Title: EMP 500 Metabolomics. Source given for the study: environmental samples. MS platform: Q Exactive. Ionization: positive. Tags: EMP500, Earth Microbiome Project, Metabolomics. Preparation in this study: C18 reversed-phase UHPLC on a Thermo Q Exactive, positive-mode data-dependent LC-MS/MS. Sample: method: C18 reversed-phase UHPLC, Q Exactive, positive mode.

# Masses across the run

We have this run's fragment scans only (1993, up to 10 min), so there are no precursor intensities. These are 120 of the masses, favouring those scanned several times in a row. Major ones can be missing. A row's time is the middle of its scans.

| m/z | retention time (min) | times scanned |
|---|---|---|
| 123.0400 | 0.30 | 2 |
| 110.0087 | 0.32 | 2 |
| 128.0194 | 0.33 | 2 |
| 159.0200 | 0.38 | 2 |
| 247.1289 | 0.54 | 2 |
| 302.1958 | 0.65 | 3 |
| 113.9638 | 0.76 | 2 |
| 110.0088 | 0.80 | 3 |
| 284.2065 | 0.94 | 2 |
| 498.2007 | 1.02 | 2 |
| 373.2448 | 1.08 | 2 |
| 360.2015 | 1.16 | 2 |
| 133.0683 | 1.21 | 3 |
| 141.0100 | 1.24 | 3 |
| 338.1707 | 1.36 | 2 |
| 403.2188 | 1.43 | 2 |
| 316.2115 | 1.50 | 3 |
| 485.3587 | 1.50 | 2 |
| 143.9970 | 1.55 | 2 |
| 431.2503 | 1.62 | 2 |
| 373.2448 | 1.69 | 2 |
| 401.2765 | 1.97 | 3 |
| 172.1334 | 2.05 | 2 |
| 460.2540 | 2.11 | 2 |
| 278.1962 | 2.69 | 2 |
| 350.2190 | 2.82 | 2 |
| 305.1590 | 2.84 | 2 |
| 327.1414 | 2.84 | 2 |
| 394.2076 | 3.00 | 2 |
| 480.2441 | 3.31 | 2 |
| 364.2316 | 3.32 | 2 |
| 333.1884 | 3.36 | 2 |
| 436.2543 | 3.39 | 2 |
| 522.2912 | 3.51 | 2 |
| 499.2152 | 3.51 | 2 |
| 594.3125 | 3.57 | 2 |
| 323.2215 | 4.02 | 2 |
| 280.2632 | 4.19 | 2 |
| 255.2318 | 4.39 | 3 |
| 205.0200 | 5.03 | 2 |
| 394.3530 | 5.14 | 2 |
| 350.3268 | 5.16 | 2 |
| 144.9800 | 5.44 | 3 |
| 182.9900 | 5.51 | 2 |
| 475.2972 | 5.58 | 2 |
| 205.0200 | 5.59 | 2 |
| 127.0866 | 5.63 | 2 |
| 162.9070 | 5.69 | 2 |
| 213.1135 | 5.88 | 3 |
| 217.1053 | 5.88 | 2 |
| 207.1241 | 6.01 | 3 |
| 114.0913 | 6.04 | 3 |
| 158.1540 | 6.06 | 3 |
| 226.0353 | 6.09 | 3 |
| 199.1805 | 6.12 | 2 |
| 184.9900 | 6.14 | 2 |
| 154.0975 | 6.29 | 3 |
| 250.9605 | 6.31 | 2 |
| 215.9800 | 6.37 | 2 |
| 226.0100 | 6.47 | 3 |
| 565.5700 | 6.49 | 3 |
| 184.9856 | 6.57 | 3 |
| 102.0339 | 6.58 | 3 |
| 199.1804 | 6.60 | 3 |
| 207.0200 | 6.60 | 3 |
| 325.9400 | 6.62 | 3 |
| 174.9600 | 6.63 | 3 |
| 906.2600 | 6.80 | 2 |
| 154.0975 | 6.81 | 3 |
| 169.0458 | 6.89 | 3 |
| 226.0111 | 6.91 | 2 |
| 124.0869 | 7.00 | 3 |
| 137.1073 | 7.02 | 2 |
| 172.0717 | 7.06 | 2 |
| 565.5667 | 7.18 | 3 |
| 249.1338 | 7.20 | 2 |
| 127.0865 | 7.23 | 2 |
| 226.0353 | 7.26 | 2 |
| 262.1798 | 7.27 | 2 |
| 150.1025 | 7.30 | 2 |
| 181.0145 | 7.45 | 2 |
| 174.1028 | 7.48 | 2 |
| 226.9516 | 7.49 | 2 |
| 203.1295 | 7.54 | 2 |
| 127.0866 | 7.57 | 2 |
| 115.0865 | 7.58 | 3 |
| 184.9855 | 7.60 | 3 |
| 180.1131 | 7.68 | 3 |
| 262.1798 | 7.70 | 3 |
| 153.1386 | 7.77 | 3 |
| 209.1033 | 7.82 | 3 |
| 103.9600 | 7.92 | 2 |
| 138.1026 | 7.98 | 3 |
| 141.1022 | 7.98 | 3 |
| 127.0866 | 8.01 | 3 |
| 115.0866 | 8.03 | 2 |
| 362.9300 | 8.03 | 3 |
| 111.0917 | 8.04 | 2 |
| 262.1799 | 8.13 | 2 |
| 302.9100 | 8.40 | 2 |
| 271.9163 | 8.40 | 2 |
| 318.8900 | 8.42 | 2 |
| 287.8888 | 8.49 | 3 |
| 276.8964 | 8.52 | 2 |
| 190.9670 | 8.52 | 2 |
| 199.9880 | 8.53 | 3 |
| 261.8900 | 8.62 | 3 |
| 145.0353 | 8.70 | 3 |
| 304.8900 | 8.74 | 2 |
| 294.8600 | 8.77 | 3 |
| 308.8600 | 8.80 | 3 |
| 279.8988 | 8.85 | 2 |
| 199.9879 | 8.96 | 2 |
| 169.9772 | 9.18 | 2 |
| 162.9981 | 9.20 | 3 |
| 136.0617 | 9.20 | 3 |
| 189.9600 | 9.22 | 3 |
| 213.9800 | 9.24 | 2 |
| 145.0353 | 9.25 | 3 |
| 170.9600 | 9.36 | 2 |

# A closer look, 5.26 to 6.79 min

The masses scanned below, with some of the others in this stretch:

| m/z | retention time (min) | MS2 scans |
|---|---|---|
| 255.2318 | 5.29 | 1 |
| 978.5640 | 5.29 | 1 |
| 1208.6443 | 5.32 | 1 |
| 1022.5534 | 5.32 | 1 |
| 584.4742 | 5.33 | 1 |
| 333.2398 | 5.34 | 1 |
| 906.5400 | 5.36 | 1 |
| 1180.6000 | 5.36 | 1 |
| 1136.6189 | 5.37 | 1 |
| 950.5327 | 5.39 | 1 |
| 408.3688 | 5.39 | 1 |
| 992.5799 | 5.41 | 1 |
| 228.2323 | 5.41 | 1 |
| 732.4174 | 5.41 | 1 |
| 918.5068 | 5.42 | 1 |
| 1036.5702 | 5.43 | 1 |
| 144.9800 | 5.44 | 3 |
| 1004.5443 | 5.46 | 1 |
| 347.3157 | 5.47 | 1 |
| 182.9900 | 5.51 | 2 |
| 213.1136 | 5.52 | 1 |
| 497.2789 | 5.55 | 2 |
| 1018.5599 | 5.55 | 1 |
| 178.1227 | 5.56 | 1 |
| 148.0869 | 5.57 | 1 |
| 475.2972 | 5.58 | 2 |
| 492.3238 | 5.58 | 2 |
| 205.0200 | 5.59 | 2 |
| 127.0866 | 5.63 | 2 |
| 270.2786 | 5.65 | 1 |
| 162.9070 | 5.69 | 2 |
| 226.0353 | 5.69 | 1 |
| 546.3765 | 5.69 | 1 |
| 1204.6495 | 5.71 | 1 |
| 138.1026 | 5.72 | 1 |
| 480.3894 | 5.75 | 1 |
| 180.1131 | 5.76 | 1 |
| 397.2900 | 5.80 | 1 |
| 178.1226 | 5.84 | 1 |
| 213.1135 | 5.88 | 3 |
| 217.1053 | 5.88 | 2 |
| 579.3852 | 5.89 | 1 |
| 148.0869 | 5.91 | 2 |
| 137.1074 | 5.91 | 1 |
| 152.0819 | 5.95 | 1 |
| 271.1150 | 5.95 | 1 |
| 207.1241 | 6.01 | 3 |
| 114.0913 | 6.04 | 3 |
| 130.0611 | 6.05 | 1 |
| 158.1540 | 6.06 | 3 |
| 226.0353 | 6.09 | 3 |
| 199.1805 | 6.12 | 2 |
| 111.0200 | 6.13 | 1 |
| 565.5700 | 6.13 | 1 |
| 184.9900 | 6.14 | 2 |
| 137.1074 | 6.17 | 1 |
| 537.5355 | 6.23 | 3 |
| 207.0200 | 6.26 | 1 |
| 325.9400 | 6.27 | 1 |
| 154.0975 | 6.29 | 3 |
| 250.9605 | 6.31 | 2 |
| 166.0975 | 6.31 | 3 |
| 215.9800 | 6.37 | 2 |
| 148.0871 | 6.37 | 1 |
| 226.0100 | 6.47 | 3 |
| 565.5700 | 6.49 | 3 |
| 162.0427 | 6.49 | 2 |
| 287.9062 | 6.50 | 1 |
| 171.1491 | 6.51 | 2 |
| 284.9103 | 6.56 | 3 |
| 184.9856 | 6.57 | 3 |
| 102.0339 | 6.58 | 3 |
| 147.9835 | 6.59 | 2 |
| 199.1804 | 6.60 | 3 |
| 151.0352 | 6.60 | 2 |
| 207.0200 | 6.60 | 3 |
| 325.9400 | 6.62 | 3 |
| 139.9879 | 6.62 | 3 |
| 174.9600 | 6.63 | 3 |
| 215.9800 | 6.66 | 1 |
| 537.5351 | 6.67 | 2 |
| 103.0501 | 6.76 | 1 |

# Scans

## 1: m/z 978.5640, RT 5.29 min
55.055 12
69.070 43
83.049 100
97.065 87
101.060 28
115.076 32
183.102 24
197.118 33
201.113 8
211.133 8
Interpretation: Low-mass fragments fit 83.049 C5H7O+, 69.070 C5H9+, 55.055 C4H7+.

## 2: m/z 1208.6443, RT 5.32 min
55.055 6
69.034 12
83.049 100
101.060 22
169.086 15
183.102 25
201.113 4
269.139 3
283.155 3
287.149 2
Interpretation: Low-mass fragments fit 83.049 C5H7O+, 69.034 C4H5O+, 55.055 C4H7+.

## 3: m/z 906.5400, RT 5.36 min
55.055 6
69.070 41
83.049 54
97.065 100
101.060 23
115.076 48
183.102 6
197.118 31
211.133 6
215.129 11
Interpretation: Tentative composition C45H80NO17+.
Peaks:
55.055 C4H7+
69.070 C5H9+
83.049 C5H7O+
97.065 C6H9O+
101.060 C5H9O2+
115.076 C6H11O2+
183.102 C10H15O3+
197.118 C11H17O3+
211.133 C12H19O3+
215.129 C11H19O4+

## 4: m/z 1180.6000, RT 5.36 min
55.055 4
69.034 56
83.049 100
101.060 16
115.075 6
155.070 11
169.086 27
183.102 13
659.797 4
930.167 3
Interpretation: Low-mass fragments fit 83.049 C5H7O+, 69.034 C4H5O+.

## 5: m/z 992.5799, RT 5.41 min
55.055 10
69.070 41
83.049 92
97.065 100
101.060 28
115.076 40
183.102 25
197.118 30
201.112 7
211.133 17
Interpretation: Low-mass fragments fit 69.070 C5H9+, 55.055 C4H7+.

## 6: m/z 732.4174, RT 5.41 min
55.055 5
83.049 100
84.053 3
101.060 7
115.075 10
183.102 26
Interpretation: Tentative composition C31H67NNaO14S+. This ion alone may not settle the call.
Peaks:
55.055 C4H7+
83.049 C5H7O+
101.060 C5H9O2+
115.075 C6H11O2+
183.102 C10H15O3+

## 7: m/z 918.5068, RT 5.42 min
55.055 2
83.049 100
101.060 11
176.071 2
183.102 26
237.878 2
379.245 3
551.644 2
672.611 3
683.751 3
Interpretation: Low-mass fragments fit 101.060 C5H9O2+, 83.049 C5H7O+.

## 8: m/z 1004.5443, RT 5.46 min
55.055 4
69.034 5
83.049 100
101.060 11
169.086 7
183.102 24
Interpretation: Low-mass fragments fit 101.060 C5H9O2+, 83.049 C5H7O+, 69.034 C4H5O+.

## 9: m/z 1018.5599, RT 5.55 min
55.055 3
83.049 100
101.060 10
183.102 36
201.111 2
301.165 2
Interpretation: Tentative composition C50H84NO20+.
Peaks:
83.049 C5H7O+
101.060 C5H9O2+
183.102 C10H15O3+

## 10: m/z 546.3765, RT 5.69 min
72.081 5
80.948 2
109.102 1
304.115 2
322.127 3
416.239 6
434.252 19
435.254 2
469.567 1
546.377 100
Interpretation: Low-mass fragments fit 109.102 C8H13+, 72.081 C4H10N+. Formula candidates: C25H57NO9P+, score 0.08.

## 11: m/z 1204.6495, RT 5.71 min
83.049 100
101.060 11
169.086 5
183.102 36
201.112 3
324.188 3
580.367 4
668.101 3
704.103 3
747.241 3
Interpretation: Tentative composition C59H98NO24+.
Peaks:
83.049 C5H7O+
101.060 C5H9O2+
169.086 C9H13O3+
183.102 C10H15O3+
Structure candidates for C59H94O24 [M+NH4]+, most likely first:
C=C1CCC2(C(=O)OC3OC(COC4OC(CO)C(OC5OC(C)C(O)C(O)C5O)C(O)C4C)C(O)C(O)C3O)CCC3(C)C(=CCC4C5(C)CCC(OC6OCC(O)C(O)C6OC6OC(C)C(O)C(O)C6O)C(C)(C)C5CCC43C)C2C1 0.42
not listed 0.58

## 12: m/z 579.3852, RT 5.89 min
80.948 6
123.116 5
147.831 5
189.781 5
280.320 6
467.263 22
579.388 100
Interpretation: C31H56NaO8+; most likely C31H56O8 as [M+Na]+. No structure assigned. This ion alone may not settle the call.
Peaks:
123.116 C9H15+
467.263 C23H40NaO8+
579.388 C31H56NaO8+ (precursor)

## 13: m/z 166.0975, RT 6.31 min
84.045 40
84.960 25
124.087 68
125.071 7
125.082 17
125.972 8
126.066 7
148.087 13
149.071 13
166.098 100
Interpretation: Ion formula C8H12N3O+; adduct and structure open. A better scan would help confirm this.
Peaks:
84.045 C4H6NO+ (C4H6N2 lost)
124.087 C6H10N3+ (C2H2O lost)
125.071 C6H9N2O+ (C2H3N lost)
126.066 C5H8N3O+ (C3H4 lost)
148.087 C8H10N3+ (H2O lost)
149.071 C8H9N2O+ (NH3 lost)
166.098 C8H12N3O+ (precursor)

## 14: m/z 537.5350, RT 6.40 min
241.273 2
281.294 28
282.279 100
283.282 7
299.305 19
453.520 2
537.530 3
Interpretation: [M+H]+ of C34H68N2O2; a weak lead is N-[2-(hexadecanoylamino)ethyl]hexadecanamide, CCCCCCCCCCCCCCCC(=O)NCCNC(=O)CCCCCCCCCCCCCCC or something close to it. Likely class: Fatty Acyls.
Peaks:
281.294 C18H37N2+
282.279 C18H36NO+
299.305 C18H39N2O+
537.530 C34H69N2O2+ (precursor)

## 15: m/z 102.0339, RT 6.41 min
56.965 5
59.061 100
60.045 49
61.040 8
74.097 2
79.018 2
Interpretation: Unknown.

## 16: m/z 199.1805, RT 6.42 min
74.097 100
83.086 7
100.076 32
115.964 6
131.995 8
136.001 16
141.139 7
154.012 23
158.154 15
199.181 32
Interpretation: C11H23N2O+; most likely C11H22N2O as [M+H]+. No structure assigned.
Peaks:
74.097 C4H12N+
83.086 C6H11+
100.076 C5H10NO+ (C6H13N lost)
141.139 C8H17N2+ (C3H6O lost)
158.154 C9H20NO+ (C2H3N lost)
199.181 C11H23N2O+ (precursor)
Structure candidates for C11H22N2O [M+H]+, most likely first:
3-cyclohexyl-1,1-diethylurea, CCN(CC)C(=O)NC1CCCCC1 0.36
not listed 0.64

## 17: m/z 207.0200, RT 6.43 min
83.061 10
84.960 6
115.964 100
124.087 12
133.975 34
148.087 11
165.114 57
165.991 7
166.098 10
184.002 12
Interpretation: Not annotated.

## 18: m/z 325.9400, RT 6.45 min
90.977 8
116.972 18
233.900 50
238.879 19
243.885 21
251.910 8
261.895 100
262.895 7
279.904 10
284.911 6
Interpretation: Likely inorganic or metal-containing ion.

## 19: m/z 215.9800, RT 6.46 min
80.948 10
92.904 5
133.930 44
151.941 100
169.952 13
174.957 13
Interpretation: Likely inorganic or metal-containing ion.

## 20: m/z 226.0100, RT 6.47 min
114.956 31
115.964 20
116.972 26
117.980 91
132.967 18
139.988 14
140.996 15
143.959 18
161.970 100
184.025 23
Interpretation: Likely inorganic or metal-containing ion.

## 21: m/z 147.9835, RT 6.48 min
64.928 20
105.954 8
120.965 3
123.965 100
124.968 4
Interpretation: Likely inorganic or metal-containing ion.

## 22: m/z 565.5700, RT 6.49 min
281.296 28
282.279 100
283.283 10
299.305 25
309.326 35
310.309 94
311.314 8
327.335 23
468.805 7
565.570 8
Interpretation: [M+H]+ of C36H72N2O2; probably N-[2-(hexadecanoylamino)ethyl]octadecanamide, CCCCCCCCCCCCCCCCCC(=O)NCCNC(=O)CCCCCCCCCCCCCCC or a near isomer. Likely class: Fatty Acyls.
Peaks:
281.296 C18H37N2+
282.279 C18H36NO+
299.305 C18H39N2O+
309.326 C20H41N2+
310.309 C20H40NO+
565.570 C36H73N2O2+ (precursor)

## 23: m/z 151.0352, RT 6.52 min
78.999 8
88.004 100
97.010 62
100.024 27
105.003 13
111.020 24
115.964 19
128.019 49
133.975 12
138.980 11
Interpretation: Probably not a sample metabolite as such: magnesium adduct ion, MgC5H7N2O2+. A better scan would help confirm this.

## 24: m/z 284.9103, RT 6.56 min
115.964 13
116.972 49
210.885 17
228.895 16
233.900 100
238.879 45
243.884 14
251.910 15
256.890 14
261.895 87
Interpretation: Likely inorganic or metal-containing ion.

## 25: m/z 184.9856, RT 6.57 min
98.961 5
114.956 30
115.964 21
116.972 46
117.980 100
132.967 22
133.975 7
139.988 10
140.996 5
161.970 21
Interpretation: Likely inorganic or metal-containing ion.

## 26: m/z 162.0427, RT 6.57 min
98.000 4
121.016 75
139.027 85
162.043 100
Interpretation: Probably not a sample metabolite as such: calcium adduct ion, CaC2H10N4O2+.

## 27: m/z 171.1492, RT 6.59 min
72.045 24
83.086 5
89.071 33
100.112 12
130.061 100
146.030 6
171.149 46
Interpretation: C9H19N2O+; most likely C9H18N2O as [M+H]+. No structure assigned.

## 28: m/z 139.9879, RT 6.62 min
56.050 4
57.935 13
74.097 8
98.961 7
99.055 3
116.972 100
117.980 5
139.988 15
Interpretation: Likely inorganic or metal-containing ion. A better scan would help confirm this.

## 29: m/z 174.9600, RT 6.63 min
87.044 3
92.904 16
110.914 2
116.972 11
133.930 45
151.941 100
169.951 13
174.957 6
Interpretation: Likely inorganic or metal-containing ion.

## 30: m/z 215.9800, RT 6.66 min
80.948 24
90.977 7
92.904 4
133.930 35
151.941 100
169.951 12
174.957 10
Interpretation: Likely inorganic or metal-containing ion.

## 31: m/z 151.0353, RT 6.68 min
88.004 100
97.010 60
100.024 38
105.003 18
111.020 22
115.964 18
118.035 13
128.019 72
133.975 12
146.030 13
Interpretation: Probably not a sample metabolite as such: magnesium adduct ion, MgC5H7N2O2+. A better scan would help confirm this.

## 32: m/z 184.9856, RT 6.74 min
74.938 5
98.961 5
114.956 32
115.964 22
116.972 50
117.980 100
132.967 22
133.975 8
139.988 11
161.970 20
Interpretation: Likely inorganic or metal-containing ion.

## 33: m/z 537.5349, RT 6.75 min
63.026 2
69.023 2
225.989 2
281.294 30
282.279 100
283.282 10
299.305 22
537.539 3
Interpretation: [M+H]+ of C34H68N2O2; a weak lead is N-[2-(hexadecanoylamino)ethyl]hexadecanamide, CCCCCCCCCCCCCCCC(=O)NCCNC(=O)CCCCCCCCCCCCCCC or something close to it. Likely class: Fatty Acyls.
Peaks:
281.294 C18H37N2+
282.279 C18H36NO+
299.305 C18H39N2O+
537.539 C34H69N2O2+ (precursor)

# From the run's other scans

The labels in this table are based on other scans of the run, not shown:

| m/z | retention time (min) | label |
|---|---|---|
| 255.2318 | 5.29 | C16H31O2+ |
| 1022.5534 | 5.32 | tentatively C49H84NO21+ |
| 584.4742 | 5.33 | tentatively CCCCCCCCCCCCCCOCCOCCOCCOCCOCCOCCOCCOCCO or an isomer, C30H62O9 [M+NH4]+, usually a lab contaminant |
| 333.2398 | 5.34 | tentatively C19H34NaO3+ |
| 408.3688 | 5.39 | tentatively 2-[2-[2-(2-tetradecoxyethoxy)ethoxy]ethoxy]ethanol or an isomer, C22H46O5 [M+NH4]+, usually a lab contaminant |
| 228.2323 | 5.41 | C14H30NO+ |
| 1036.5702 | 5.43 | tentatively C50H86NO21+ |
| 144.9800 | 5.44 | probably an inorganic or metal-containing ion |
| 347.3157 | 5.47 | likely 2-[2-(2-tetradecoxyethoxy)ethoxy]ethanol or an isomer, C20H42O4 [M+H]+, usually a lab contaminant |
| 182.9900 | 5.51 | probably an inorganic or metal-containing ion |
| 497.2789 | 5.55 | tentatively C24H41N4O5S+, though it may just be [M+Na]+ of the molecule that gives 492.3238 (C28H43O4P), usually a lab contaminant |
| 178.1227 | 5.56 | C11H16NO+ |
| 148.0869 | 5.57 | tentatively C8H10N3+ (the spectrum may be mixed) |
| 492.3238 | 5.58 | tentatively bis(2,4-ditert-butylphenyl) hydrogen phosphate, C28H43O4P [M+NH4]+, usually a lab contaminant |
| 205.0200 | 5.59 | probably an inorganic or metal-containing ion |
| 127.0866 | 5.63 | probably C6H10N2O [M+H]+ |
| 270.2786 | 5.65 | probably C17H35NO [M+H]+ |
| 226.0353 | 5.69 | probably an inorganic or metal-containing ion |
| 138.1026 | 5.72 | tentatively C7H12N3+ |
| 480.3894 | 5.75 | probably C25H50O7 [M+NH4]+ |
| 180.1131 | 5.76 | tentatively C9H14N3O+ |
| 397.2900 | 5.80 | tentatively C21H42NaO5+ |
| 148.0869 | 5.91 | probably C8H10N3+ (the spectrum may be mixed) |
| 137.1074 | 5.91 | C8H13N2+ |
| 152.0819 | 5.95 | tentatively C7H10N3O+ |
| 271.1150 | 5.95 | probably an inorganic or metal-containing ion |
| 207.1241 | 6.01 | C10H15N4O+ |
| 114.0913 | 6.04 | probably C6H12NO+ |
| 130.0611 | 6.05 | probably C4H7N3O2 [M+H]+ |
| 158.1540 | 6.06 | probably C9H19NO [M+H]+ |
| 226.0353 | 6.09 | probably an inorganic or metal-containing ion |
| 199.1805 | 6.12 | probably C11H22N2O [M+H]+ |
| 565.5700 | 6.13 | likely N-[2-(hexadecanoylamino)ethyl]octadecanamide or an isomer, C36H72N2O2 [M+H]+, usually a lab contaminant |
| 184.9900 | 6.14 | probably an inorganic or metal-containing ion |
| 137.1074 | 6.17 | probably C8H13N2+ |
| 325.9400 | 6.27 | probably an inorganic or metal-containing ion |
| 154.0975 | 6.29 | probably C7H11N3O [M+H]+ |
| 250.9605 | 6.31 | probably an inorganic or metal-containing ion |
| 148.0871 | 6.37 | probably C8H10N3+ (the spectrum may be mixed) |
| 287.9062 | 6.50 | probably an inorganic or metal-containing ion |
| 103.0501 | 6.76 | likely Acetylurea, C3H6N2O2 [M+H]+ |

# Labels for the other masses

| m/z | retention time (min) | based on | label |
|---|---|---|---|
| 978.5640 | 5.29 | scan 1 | unknown |
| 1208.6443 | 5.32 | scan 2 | unknown |
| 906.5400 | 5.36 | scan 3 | tentatively C45H80NO17+ |
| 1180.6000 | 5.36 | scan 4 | unknown |
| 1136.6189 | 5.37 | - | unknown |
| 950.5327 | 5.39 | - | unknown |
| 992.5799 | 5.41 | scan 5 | unknown |
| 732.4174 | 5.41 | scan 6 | tentatively C31H67NNaO14S+ |
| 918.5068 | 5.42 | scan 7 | unknown |
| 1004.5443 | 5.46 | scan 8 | unknown |
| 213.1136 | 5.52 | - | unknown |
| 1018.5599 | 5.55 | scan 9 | tentatively C50H84NO20+ |
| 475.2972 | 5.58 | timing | probably [M+H]+ of the molecule that gives 492.3238 (C28H43O4P), usually a lab contaminant |
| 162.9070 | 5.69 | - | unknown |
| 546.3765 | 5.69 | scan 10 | unknown |
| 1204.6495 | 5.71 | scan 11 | tentatively C59H98NO24+ |
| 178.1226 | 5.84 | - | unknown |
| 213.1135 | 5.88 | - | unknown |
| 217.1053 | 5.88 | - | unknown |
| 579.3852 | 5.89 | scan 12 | probably C31H56O8 [M+Na]+ |
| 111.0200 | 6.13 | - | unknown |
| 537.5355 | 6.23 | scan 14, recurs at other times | tentatively N-[2-(hexadecanoylamino)ethyl]hexadecanamide or an isomer, C34H68N2O2 [M+H]+, usually a lab contaminant (perhaps background, or a peak's tail) |
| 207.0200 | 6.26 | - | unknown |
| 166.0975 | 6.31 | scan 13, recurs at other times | probably C8H12N3O+ (perhaps background, or a peak's tail) |
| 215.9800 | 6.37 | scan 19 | probably an inorganic or metal-containing ion |
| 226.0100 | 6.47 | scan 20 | probably an inorganic or metal-containing ion |
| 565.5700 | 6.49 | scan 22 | likely N-[2-(hexadecanoylamino)ethyl]octadecanamide or an isomer, C36H72N2O2 [M+H]+, usually a lab contaminant |
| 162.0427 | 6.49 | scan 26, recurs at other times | probably a calcium adduct ion (perhaps background, or a peak's tail) |
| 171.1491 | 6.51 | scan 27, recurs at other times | probably C9H18N2O [M+H]+ (perhaps background, or a peak's tail) |
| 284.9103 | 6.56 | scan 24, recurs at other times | probably an inorganic or metal-containing ion (perhaps background, or a peak's tail) |
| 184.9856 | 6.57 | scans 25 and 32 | probably an inorganic or metal-containing ion |
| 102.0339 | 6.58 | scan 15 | unknown |
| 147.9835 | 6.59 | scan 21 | probably an inorganic or metal-containing ion |
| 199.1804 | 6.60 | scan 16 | probably C11H22N2O [M+H]+ |
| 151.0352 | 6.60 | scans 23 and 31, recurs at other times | probably a magnesium adduct ion (perhaps background, or a peak's tail) |
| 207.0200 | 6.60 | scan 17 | unknown |
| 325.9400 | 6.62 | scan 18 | probably an inorganic or metal-containing ion |
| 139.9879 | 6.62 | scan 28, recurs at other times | probably an inorganic or metal-containing ion (perhaps background, or a peak's tail) |
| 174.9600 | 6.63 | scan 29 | probably an inorganic or metal-containing ion |
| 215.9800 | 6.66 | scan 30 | probably an inorganic or metal-containing ion |
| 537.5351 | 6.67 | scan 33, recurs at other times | tentatively N-[2-(hexadecanoylamino)ethyl]hexadecanamide or an isomer, C34H68N2O2 [M+H]+, usually a lab contaminant (perhaps background, or a peak's tail) |

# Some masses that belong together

- At 5.58 min, 2 masses probably come from one molecule, tentatively bis(2,4-ditert-butylphenyl) hydrogen phosphate (C28H43O4P), usually a lab contaminant: 492.3238 [M+NH4]+ and 475.2972 [M+H]+.